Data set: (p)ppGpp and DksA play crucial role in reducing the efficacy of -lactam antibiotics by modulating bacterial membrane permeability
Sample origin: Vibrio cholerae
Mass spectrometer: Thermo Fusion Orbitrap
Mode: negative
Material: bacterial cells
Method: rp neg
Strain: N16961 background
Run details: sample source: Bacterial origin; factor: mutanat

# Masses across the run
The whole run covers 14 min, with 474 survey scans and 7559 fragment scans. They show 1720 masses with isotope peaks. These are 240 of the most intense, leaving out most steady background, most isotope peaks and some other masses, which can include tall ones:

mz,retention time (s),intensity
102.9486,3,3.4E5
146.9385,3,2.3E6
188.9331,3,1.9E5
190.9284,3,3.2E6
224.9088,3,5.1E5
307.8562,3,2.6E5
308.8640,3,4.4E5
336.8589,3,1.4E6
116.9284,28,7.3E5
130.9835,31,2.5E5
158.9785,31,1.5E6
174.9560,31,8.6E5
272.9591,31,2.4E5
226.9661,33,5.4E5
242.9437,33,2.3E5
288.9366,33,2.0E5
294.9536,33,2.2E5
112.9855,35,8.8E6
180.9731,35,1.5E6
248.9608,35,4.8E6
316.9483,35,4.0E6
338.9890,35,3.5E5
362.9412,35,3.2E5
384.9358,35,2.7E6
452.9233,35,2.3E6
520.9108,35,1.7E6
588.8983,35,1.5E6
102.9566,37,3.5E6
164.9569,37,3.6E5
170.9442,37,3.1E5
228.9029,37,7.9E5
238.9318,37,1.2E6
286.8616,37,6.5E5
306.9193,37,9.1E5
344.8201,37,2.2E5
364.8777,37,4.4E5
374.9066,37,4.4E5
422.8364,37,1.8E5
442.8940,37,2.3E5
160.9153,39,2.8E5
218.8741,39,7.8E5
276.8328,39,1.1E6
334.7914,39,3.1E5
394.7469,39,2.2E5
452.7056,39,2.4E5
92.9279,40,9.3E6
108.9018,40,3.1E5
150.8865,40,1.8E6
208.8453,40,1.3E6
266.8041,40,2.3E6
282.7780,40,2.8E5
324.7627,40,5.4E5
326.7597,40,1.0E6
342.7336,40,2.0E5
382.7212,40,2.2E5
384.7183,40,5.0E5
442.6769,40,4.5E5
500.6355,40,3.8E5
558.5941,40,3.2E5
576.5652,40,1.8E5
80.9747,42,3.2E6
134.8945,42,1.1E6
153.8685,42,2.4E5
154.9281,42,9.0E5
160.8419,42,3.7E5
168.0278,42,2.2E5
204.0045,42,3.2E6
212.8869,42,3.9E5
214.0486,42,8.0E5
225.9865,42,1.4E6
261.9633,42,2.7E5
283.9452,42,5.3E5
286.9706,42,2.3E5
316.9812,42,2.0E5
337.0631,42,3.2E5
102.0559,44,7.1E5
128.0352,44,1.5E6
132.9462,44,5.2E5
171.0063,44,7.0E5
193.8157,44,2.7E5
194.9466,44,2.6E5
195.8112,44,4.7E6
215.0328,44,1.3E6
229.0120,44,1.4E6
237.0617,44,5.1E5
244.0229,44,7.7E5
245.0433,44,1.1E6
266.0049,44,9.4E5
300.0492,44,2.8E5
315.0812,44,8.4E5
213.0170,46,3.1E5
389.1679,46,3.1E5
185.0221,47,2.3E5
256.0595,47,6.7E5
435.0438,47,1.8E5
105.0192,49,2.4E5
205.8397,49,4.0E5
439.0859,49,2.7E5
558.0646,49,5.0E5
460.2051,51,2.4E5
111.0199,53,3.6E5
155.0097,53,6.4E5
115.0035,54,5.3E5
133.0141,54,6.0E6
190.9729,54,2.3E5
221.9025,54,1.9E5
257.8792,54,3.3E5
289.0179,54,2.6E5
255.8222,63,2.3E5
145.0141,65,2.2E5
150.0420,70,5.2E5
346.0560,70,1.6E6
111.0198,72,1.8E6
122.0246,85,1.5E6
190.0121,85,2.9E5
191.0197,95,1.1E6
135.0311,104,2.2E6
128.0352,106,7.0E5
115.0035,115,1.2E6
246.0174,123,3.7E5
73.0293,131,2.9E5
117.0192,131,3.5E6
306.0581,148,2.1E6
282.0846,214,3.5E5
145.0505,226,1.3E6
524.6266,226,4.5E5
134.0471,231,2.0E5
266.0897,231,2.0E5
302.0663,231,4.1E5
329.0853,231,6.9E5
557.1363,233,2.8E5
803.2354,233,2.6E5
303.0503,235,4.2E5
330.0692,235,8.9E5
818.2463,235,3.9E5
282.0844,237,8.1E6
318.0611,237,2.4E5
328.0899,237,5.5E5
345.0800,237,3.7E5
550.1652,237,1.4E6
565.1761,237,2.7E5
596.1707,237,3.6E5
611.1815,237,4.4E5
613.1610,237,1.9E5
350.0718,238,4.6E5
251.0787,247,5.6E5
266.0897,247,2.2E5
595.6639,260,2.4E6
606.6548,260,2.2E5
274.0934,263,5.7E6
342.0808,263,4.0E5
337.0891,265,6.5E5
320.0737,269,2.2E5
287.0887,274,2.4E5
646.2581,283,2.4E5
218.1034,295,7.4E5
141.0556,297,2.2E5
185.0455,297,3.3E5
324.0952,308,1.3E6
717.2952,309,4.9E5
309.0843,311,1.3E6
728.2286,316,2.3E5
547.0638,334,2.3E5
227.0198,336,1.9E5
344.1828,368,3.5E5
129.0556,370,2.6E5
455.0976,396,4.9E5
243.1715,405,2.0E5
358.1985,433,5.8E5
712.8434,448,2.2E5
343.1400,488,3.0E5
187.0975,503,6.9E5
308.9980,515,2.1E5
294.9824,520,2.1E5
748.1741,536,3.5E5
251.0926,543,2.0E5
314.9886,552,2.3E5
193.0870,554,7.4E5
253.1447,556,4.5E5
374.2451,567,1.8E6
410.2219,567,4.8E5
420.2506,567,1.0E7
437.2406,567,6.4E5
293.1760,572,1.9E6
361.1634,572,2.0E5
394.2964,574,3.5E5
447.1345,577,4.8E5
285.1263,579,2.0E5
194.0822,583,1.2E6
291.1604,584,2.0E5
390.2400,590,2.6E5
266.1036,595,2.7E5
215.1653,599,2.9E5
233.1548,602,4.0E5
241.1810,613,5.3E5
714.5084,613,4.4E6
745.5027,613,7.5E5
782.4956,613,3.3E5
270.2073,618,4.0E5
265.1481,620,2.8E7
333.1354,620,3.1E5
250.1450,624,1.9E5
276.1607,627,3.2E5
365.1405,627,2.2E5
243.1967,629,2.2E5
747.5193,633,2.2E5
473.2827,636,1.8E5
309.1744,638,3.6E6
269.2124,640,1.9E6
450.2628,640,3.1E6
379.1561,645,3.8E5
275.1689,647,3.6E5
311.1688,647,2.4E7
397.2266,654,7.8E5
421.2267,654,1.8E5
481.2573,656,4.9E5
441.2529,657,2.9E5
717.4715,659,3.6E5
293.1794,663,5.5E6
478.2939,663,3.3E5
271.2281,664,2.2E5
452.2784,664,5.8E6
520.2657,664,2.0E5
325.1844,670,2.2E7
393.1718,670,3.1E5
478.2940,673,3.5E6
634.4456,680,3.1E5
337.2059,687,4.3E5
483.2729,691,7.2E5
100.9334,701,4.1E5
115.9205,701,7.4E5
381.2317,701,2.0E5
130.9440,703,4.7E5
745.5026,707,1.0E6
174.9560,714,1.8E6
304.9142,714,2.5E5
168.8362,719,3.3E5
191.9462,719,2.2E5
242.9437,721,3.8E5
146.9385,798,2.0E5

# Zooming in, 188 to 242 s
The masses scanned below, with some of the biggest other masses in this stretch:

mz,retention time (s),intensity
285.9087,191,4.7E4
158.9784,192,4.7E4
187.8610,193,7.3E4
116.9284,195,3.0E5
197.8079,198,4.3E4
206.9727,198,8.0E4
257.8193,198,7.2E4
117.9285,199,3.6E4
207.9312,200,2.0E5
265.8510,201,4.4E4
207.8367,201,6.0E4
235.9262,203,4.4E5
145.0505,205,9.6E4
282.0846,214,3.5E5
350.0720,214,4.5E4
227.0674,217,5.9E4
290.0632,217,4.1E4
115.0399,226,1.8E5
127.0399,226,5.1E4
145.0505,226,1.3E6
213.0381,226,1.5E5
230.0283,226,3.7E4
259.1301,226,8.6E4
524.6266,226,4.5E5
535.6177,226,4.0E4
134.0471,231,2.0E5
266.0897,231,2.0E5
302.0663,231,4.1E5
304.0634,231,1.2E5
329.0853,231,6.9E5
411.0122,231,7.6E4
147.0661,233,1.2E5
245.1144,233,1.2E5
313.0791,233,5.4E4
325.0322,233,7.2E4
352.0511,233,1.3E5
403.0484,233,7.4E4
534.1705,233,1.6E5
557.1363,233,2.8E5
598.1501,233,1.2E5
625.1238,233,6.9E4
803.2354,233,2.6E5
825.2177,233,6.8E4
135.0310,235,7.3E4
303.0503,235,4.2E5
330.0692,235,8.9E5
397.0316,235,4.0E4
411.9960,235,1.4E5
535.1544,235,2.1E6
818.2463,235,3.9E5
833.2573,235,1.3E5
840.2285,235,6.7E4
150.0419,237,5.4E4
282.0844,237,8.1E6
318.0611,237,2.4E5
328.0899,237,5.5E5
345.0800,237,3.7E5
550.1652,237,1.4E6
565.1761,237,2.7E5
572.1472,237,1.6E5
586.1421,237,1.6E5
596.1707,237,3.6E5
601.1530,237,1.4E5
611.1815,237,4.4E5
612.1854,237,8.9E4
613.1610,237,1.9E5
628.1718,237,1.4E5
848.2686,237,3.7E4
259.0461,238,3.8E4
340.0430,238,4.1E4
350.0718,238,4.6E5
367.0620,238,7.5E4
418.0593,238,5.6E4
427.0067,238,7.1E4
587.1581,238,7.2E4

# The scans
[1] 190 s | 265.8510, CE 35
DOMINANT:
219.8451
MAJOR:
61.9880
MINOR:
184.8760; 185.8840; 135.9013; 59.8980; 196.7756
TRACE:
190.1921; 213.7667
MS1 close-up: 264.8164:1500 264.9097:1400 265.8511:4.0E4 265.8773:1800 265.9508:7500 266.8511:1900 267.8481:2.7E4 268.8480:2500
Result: Likely inorganic or metal-containing ion.

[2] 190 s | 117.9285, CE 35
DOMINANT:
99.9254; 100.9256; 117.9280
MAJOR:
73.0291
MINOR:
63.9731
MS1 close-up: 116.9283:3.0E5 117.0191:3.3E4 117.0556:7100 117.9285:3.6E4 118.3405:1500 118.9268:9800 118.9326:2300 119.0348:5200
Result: Likely inorganic or metal-containing ion.

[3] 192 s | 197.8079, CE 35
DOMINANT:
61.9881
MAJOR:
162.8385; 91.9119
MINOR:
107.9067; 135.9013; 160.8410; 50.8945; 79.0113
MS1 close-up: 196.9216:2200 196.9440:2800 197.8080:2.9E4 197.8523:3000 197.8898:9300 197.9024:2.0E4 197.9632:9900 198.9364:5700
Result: Likely inorganic or metal-containing ion. A better scan would help confirm this. The spectrum may be mixed.

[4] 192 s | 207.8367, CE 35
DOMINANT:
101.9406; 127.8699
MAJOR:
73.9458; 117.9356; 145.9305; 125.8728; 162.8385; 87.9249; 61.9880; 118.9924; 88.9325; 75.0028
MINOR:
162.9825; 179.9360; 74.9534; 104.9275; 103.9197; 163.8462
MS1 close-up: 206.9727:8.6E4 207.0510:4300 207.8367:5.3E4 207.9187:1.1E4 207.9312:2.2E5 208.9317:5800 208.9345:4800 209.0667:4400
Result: Likely inorganic or metal-containing ion. The spectrum may be mixed.

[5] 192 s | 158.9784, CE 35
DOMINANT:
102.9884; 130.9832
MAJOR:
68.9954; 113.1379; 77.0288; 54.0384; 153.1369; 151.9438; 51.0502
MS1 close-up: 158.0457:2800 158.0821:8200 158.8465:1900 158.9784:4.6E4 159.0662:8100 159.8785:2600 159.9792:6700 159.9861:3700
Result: Likely magnesium adduct ion: MgC3H3O6-. A better scan would help confirm this.

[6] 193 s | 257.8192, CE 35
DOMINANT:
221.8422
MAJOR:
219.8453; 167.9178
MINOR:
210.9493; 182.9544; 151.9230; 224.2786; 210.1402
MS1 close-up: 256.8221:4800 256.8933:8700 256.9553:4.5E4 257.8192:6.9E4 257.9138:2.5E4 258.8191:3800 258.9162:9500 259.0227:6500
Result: Likely inorganic or metal-containing ion.

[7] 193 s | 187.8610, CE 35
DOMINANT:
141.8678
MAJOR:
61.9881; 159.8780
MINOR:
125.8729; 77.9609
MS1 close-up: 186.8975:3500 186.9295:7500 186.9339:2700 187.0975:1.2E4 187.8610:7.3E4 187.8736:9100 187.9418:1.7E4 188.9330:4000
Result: Likely inorganic or metal-containing ion.

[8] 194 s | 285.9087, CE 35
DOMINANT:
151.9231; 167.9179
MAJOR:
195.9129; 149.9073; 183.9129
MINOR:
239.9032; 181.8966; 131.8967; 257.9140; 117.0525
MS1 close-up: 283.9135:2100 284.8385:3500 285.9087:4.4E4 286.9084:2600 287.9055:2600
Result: Likely inorganic or metal-containing ion.

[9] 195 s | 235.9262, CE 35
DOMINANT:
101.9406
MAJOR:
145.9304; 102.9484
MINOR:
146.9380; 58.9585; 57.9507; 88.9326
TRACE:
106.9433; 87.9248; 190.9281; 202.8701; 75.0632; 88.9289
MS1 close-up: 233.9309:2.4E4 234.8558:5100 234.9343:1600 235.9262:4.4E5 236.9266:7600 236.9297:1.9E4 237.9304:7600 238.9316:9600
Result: Likely inorganic or metal-containing ion.

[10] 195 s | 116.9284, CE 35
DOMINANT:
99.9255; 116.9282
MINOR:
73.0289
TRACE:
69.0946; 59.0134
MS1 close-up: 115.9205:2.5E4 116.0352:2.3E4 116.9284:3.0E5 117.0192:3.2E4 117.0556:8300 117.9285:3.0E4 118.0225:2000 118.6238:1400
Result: Likely inorganic or metal-containing ion.

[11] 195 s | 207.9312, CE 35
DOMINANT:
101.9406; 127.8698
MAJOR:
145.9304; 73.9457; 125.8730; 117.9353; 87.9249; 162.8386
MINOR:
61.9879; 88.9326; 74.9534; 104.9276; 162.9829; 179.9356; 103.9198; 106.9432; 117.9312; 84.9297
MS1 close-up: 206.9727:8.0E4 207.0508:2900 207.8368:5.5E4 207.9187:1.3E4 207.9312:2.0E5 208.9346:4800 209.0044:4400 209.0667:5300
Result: Likely inorganic or metal-containing ion.

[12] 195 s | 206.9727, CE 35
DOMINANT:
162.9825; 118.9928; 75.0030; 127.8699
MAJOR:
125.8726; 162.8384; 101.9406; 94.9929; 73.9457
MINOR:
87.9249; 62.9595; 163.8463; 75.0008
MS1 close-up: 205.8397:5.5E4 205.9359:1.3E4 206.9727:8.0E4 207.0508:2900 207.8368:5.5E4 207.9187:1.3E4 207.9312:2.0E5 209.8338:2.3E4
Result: Likely inorganic or metal-containing ion.

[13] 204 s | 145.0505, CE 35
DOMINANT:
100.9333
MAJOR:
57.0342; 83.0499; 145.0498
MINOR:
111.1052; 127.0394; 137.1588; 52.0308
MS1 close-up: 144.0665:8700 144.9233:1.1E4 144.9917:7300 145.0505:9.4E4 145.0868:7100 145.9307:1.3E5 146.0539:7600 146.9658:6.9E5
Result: Ion formula probably C6H9O4-. Some main peaks are unassigned, so the spectrum may be mixed.

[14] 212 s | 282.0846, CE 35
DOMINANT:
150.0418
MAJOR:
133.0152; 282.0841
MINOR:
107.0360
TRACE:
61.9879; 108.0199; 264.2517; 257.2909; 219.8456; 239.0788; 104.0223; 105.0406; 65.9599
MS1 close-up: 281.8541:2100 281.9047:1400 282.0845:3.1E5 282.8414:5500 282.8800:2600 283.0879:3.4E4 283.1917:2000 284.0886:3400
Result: Tentatively Guanosine, Nc1nc2c(ncn2C2OC(CO)C(O)C2O)c(=O)[nH]1 or a related isomer (C10H13N5O5, [M-H]-).
Chance of each structure for C10H13N5O5 [M-H]-: Guanosine, Nc1nc2c(ncn2C2OC(CO)C(O)C2O)c(=O)[nH]1, p=0.42 | not listed, p=0.58
Fragment ions: 107.0360 = C4H3N4- (loss of C6H9NO5) | 150.0418 = C5H4N5O- (loss of C5H8O4) | 282.0841 = C10H12N5O5- precursor

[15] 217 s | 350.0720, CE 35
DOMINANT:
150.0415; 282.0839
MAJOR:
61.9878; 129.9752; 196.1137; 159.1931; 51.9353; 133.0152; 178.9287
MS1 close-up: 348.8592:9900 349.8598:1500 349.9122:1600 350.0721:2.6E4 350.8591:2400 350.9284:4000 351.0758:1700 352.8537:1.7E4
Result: Comes out with scan 14, and together they fit one molecule, C10H13N5O5, as [M-H]- there and [M-H+HCOONa]- here. That would make the ion C11H13N5NaO7-.
Fragment ions: 129.9752 = CHNNaO5- | 282.0839 = C10H12N5O5- (loss of CHNaO2)

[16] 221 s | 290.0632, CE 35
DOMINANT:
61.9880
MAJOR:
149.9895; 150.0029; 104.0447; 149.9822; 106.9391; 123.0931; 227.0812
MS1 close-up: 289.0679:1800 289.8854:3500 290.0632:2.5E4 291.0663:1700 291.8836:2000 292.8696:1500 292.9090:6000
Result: Ranked ion formulas (unconfirmed): C9H12N3O8-, score 0.49. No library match.

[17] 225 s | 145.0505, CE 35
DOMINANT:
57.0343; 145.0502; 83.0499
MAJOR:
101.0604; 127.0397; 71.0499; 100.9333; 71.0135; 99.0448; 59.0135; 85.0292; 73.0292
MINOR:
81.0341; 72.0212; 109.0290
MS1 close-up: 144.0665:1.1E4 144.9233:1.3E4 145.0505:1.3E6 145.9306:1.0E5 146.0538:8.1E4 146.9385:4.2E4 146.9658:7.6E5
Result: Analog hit: 3-Hydroxyglutaric acid | O=C(O)CC(O)CC(=O)O | [M-H]- | delta -1.9793 | +CH2 -O. So [M-H]- of C6H10O4. Treat the relationship as a lead only.
Fragment ions: 57.0343 = C3H5O- (loss of C3H4O3) | 59.0135 = C2H3O2- (loss of C4H6O2) | 83.0499 = C5H7O- (loss of CH2O3) | 85.0292 = C4H5O2- (loss of C2H4O2) | 99.0448 = C5H7O2- (loss of CH2O2) | 101.0604 = C5H9O2- (loss of CO2) | 127.0397 = C6H7O3- (loss of H2O) | 145.0502 = C6H9O4- precursor

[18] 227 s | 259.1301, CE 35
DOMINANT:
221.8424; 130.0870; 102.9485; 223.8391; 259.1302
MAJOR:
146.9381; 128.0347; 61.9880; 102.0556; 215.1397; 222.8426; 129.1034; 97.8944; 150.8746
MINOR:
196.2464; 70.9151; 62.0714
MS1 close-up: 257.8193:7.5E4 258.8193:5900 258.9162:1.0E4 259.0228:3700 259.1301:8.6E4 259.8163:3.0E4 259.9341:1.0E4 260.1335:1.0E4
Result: Composition C11H19N2O5-; not identified further. Some main peaks are unassigned, so the spectrum may be mixed.

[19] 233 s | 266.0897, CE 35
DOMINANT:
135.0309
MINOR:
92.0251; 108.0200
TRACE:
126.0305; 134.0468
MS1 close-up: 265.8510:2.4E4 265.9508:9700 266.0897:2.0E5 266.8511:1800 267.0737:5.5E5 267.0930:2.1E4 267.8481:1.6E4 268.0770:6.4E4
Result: Ion C10H12N5O4-, likely [M-H]- of C10H13N5O4; structure open.
Fragment ions: 92.0251 = C4H2N3- (loss of C6H10N2O4) | 108.0200 = C4H2N3O- (loss of C6H10N2O3) | 135.0309 = C5H3N4O- (loss of C5H9NO3)

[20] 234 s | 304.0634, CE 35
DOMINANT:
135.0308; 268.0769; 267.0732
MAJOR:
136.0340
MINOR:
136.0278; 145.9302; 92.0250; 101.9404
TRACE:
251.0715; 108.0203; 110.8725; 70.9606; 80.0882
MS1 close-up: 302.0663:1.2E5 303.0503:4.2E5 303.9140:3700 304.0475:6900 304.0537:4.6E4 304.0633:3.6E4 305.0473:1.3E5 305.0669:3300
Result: No formula scored well. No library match. The spectrum may be mixed.

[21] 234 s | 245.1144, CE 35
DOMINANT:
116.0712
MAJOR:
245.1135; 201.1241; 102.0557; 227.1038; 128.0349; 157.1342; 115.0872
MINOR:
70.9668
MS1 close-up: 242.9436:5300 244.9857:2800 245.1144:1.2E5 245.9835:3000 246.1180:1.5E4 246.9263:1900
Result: C10H18N2O5, seen as [M-H]-. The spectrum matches Val-Glu, CC(C)C(N)C(=O)NC(CCC(=O)O)C(=O)O (MSI level 2). Regioisomers cannot be ruled out by MS2. Class: Organic acids and derivatives / Carboxylic acids and derivatives.
Fragment ions: 102.0557 = C4H8NO2- (loss of C6H9NO3) | 115.0872 = C5H11N2O- (*NC(=O)C(N)C(C)C) | 116.0712 = C5H10NO2- (loss of C5H7NO3) | 128.0349 = C5H6NO3- (loss of C5H11NO2) | 157.1342 = C8H17N2O- (loss of C2O4) | 201.1241 = C9H17N2O3- (loss of CO2) | 227.1038 = C10H15N2O4- (loss of H2O) | 245.1135 = C10H17N2O5- precursor

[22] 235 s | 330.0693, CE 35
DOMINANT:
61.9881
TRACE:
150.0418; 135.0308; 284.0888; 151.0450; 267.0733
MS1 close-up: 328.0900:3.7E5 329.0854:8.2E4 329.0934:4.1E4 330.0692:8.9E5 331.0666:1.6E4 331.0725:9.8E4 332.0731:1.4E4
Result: Formula only (level 4): ion C10H12N5O8-; adduct uncertain.

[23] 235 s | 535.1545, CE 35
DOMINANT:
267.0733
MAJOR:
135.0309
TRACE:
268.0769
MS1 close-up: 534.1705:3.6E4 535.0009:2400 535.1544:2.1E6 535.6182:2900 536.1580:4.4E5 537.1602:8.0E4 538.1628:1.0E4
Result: Composition C20H23N8O10-; not identified further. Likely class: Purine nucleosides.
Fragment ions: 135.0309 = C5H3N4O- | 267.0733 = C10H11N4O5-

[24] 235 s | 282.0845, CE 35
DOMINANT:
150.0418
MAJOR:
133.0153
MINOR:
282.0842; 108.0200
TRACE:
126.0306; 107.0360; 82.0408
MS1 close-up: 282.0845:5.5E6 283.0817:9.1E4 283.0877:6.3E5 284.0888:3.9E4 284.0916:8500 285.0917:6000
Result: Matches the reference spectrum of Guanosine. Formula C10H13N5O5, ion [M-H]-, structure Nc1nc(=O)c2ncn(C3OC(CO)C(O)C3O)c2[nH]1. Compound class: Nucleosides, nucleotides, and analogues / Purine nucleosides.
Fragment ions: 82.0408 = C3H4N3- | 107.0360 = C4H3N4- (loss of C6H9NO5) | 108.0200 = C4H2N3O- (loss of C6H10N2O4) | 126.0306 = C4H4N3O2- (loss of C6H8N2O3) | 150.0418 = C5H4N5O- (*n1cnc2c(=O)nc(N)[nH]c21) | 282.0842 = C10H12N5O5- precursor

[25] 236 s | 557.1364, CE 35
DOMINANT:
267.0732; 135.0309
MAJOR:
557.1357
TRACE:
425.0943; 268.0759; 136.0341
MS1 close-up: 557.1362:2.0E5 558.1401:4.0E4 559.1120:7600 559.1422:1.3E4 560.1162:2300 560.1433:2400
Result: Elutes with scan 23, and the two masses fit one molecule, C20H24N8O10, as [M-H]- there and [M+Na-2H]- here. The ion is then C20H22N8NaO10-.
Fragment ions: 135.0309 = C5H3N4O- | 267.0732 = C10H11N4O5- | 557.1357 = C20H22N8NaO10- precursor

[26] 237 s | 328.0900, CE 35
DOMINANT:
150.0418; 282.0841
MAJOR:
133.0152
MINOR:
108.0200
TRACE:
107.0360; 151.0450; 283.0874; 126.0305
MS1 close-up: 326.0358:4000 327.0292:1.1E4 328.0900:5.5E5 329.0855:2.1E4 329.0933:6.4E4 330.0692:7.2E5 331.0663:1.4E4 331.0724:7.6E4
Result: Comes out with scan 24, and the two masses fit one molecule, C10H13N5O5, as [M-H]- there and [M+HCOO]- here. The ion is then C11H14N5O7-.
Fragment ions: 108.0200 = C4H2N3O- | 150.0418 = C5H4N5O- (loss of C6H10O6) | 282.0841 = C10H12N5O5- (loss of CH2O2)

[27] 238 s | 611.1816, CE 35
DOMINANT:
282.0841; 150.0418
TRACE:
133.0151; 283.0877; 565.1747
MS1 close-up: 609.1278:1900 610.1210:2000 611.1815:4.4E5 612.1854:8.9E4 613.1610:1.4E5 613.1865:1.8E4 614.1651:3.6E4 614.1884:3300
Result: Composition C21H27N10O12-; not identified further. This ion alone may not settle the call.
Fragment ions: 150.0418 = C5H4N5O- | 282.0841 = C10H12N5O5-

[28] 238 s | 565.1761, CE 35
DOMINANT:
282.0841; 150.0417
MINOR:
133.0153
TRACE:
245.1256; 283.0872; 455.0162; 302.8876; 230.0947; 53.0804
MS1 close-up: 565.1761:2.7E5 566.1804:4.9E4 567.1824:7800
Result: Elutes with scan 24, and together they fit one molecule, C10H13N5O5, as [M-H]- there and [2M-H]- here. That would make the ion C20H25N10O10-.
Fragment ions: 150.0417 = C5H4N5O- | 282.0841 = C10H12N5O5-

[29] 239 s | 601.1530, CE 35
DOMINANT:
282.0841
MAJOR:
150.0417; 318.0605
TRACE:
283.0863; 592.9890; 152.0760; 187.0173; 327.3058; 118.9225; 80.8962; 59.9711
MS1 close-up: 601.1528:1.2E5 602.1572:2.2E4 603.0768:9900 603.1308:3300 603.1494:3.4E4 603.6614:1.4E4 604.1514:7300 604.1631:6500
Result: Appears at about the same time as scan 27, and the two masses fit one molecule, C20H26N10O10, as [M+HCOO]- there and [M+Cl]- here. So this ion is probably C20H26ClN10O10-.
Fragment ions: 150.0417 = C5H4N5O-

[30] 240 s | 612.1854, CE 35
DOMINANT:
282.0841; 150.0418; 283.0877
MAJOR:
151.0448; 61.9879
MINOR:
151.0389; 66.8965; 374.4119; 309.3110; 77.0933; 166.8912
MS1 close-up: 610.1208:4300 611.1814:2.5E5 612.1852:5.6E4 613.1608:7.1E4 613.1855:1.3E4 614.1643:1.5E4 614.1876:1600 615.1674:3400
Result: No formula scored well. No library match.

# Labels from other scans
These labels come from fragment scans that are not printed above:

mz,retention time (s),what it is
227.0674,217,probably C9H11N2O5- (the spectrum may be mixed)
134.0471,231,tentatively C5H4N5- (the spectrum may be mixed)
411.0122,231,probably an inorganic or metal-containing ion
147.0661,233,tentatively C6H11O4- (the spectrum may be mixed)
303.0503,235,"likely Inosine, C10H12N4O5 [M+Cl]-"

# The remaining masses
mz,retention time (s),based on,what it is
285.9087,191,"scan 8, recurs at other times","probably an inorganic or metal-containing ion (perhaps background, or a peak's tail)"
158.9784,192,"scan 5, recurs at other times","probably a magnesium adduct ion (perhaps background, or a peak's tail)"
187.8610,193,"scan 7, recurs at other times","probably an inorganic or metal-containing ion (perhaps background, or a peak's tail)"
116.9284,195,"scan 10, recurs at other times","probably an inorganic or metal-containing ion (perhaps background, or a peak's tail)"
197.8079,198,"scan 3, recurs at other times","probably an inorganic or metal-containing ion (perhaps background, or a peak's tail)"
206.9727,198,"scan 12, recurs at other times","probably an inorganic or metal-containing ion (perhaps background, or a peak's tail)"
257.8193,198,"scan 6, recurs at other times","probably an inorganic or metal-containing ion (perhaps background, or a peak's tail)"
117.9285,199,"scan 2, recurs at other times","probably an inorganic or metal-containing ion (perhaps background, or a peak's tail)"
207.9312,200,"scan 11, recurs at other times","probably an inorganic or metal-containing ion (perhaps background, or a peak's tail)"
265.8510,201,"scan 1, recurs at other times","probably an inorganic or metal-containing ion (perhaps background, or a peak's tail)"
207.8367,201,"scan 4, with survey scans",probably an isotope peak of 205.8397
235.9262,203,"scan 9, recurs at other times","probably an inorganic or metal-containing ion (perhaps background, or a peak's tail)"
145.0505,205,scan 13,tentatively C6H9O4- (the spectrum may be mixed)
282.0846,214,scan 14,"tentatively Guanosine or an isomer, C10H13N5O5 [M-H]-"
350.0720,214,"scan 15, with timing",probably [M-H+HCOONa]- of the molecule that gives 282.0846 (tentatively Guanosine or an isomer)
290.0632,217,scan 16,not assigned
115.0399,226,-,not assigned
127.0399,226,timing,probably [M-H-H2O]- of the molecule that gives 145.0505 (C6H10O4)
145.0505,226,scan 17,probably C6H10O4 [M-H]-
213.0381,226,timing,probably [M-H+HCOONa]- of the molecule that gives 145.0505 (C6H10O4)
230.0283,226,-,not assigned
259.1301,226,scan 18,probably C11H19N2O5- (the spectrum may be mixed)
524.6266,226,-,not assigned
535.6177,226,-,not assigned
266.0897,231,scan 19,probably C10H13N5O4 [M-H]-
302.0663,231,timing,probably [M+Cl]- of the molecule that gives 266.0897 (C10H13N5O4)
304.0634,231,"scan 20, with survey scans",probably an isotope peak of 302.0663
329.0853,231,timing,probably [M+NO3]- of the molecule that gives 266.0897 (C10H13N5O4)
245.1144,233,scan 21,"putatively Val-Glu, C10H18N2O5 [M-H]-"
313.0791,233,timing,probably [M+HCOO]- of the molecule that gives 303.0503 (likely Inosine)
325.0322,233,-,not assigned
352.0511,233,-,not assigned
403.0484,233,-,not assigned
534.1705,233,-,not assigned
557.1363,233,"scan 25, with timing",probably [2M+Na-2H]- of the molecule that gives 303.0503 (likely Inosine)
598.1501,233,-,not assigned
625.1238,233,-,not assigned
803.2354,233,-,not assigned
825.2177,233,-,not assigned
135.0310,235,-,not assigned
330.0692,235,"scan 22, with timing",probably [M+NO3]- of the molecule that gives 303.0503 (likely Inosine)
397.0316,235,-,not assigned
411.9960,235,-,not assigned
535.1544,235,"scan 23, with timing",probably [2M-H]- of the molecule that gives 303.0503 (likely Inosine)
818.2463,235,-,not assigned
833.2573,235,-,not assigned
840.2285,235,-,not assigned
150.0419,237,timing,probably an in-source fragment of the molecule that gives 282.0844 (putatively Guanosine)
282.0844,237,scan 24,"putatively Guanosine, C10H13N5O5 [M-H]-"
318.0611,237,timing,probably [M+Cl]- of the molecule that gives 282.0844 (putatively Guanosine)
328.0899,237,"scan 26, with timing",probably [M+HCOO]- of the molecule that gives 282.0844 (putatively Guanosine)
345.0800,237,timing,probably [M+NO3]- of the molecule that gives 282.0844 (putatively Guanosine)
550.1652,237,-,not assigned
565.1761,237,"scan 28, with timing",probably [2M-H]- of the molecule that gives 282.0844 (putatively Guanosine)
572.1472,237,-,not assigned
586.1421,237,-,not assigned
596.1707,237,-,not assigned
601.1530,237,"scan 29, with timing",probably [M+Cl]- of the molecule that gives 611.1815 (C20H26N10O10)
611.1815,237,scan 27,"probably C21H27N10O12-, which with 601.1530 and 628.1718 fits [M+HCOO]- of C20H26N10O10"
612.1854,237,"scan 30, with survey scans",probably an isotope peak of 611.1815
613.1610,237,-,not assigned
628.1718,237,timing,probably [M+NO3]- of the molecule that gives 611.1815 (C20H26N10O10)
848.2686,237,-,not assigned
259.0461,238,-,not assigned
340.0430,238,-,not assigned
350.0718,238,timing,probably [M-H+HCOONa]- of the molecule that gives 282.0844 (putatively Guanosine)
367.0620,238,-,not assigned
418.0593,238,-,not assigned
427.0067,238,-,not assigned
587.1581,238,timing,probably [2M+Na-2H]- of the molecule that gives 282.0844 (putatively Guanosine)

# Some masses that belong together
- At 214 s, 2 masses probably come from one molecule, tentatively Guanosine or an isomer (C10H13N5O5): 282.0846 [M-H]- and 350.0720 [M-H+HCOONa]-.
- At 226 s, 3 masses probably come from one molecule, C6H10O4: 145.0505 [M-H]-, 213.0381 [M-H+HCOONa]- and 127.0399 [M-H-H2O]-.
- At 231 s, 3 masses probably come from one molecule, C10H13N5O4: 266.0897 [M-H]-, 302.0663 [M+Cl]- and 329.0853 [M+NO3]-.
- At 235 s, 5 masses probably come from one molecule, likely Inosine (C10H12N4O5): 303.0503 [M+Cl]-, 313.0791 [M+HCOO]-, 330.0692 [M+NO3]-, 535.1544 [2M-H]- and 557.1363 [2M+Na-2H]-.
- At 237 s, 8 masses probably come from one molecule, putatively Guanosine (C10H13N5O5): 282.0844 [M-H]-, 328.0899 [M+HCOO]-, 318.0611 [M+Cl]-, 345.0800 [M+NO3]-, 350.0718 [M-H+HCOONa]-, 565.1761 [2M-H]-, 587.1581 [2M+Na-2H]- and 150.0419 fragment.
- At 237 s, 3 masses probably come from one molecule, C20H26N10O10: 611.1815 [M+HCOO]-, 601.1530 [M+Cl]- and 628.1718 [M+NO3]-.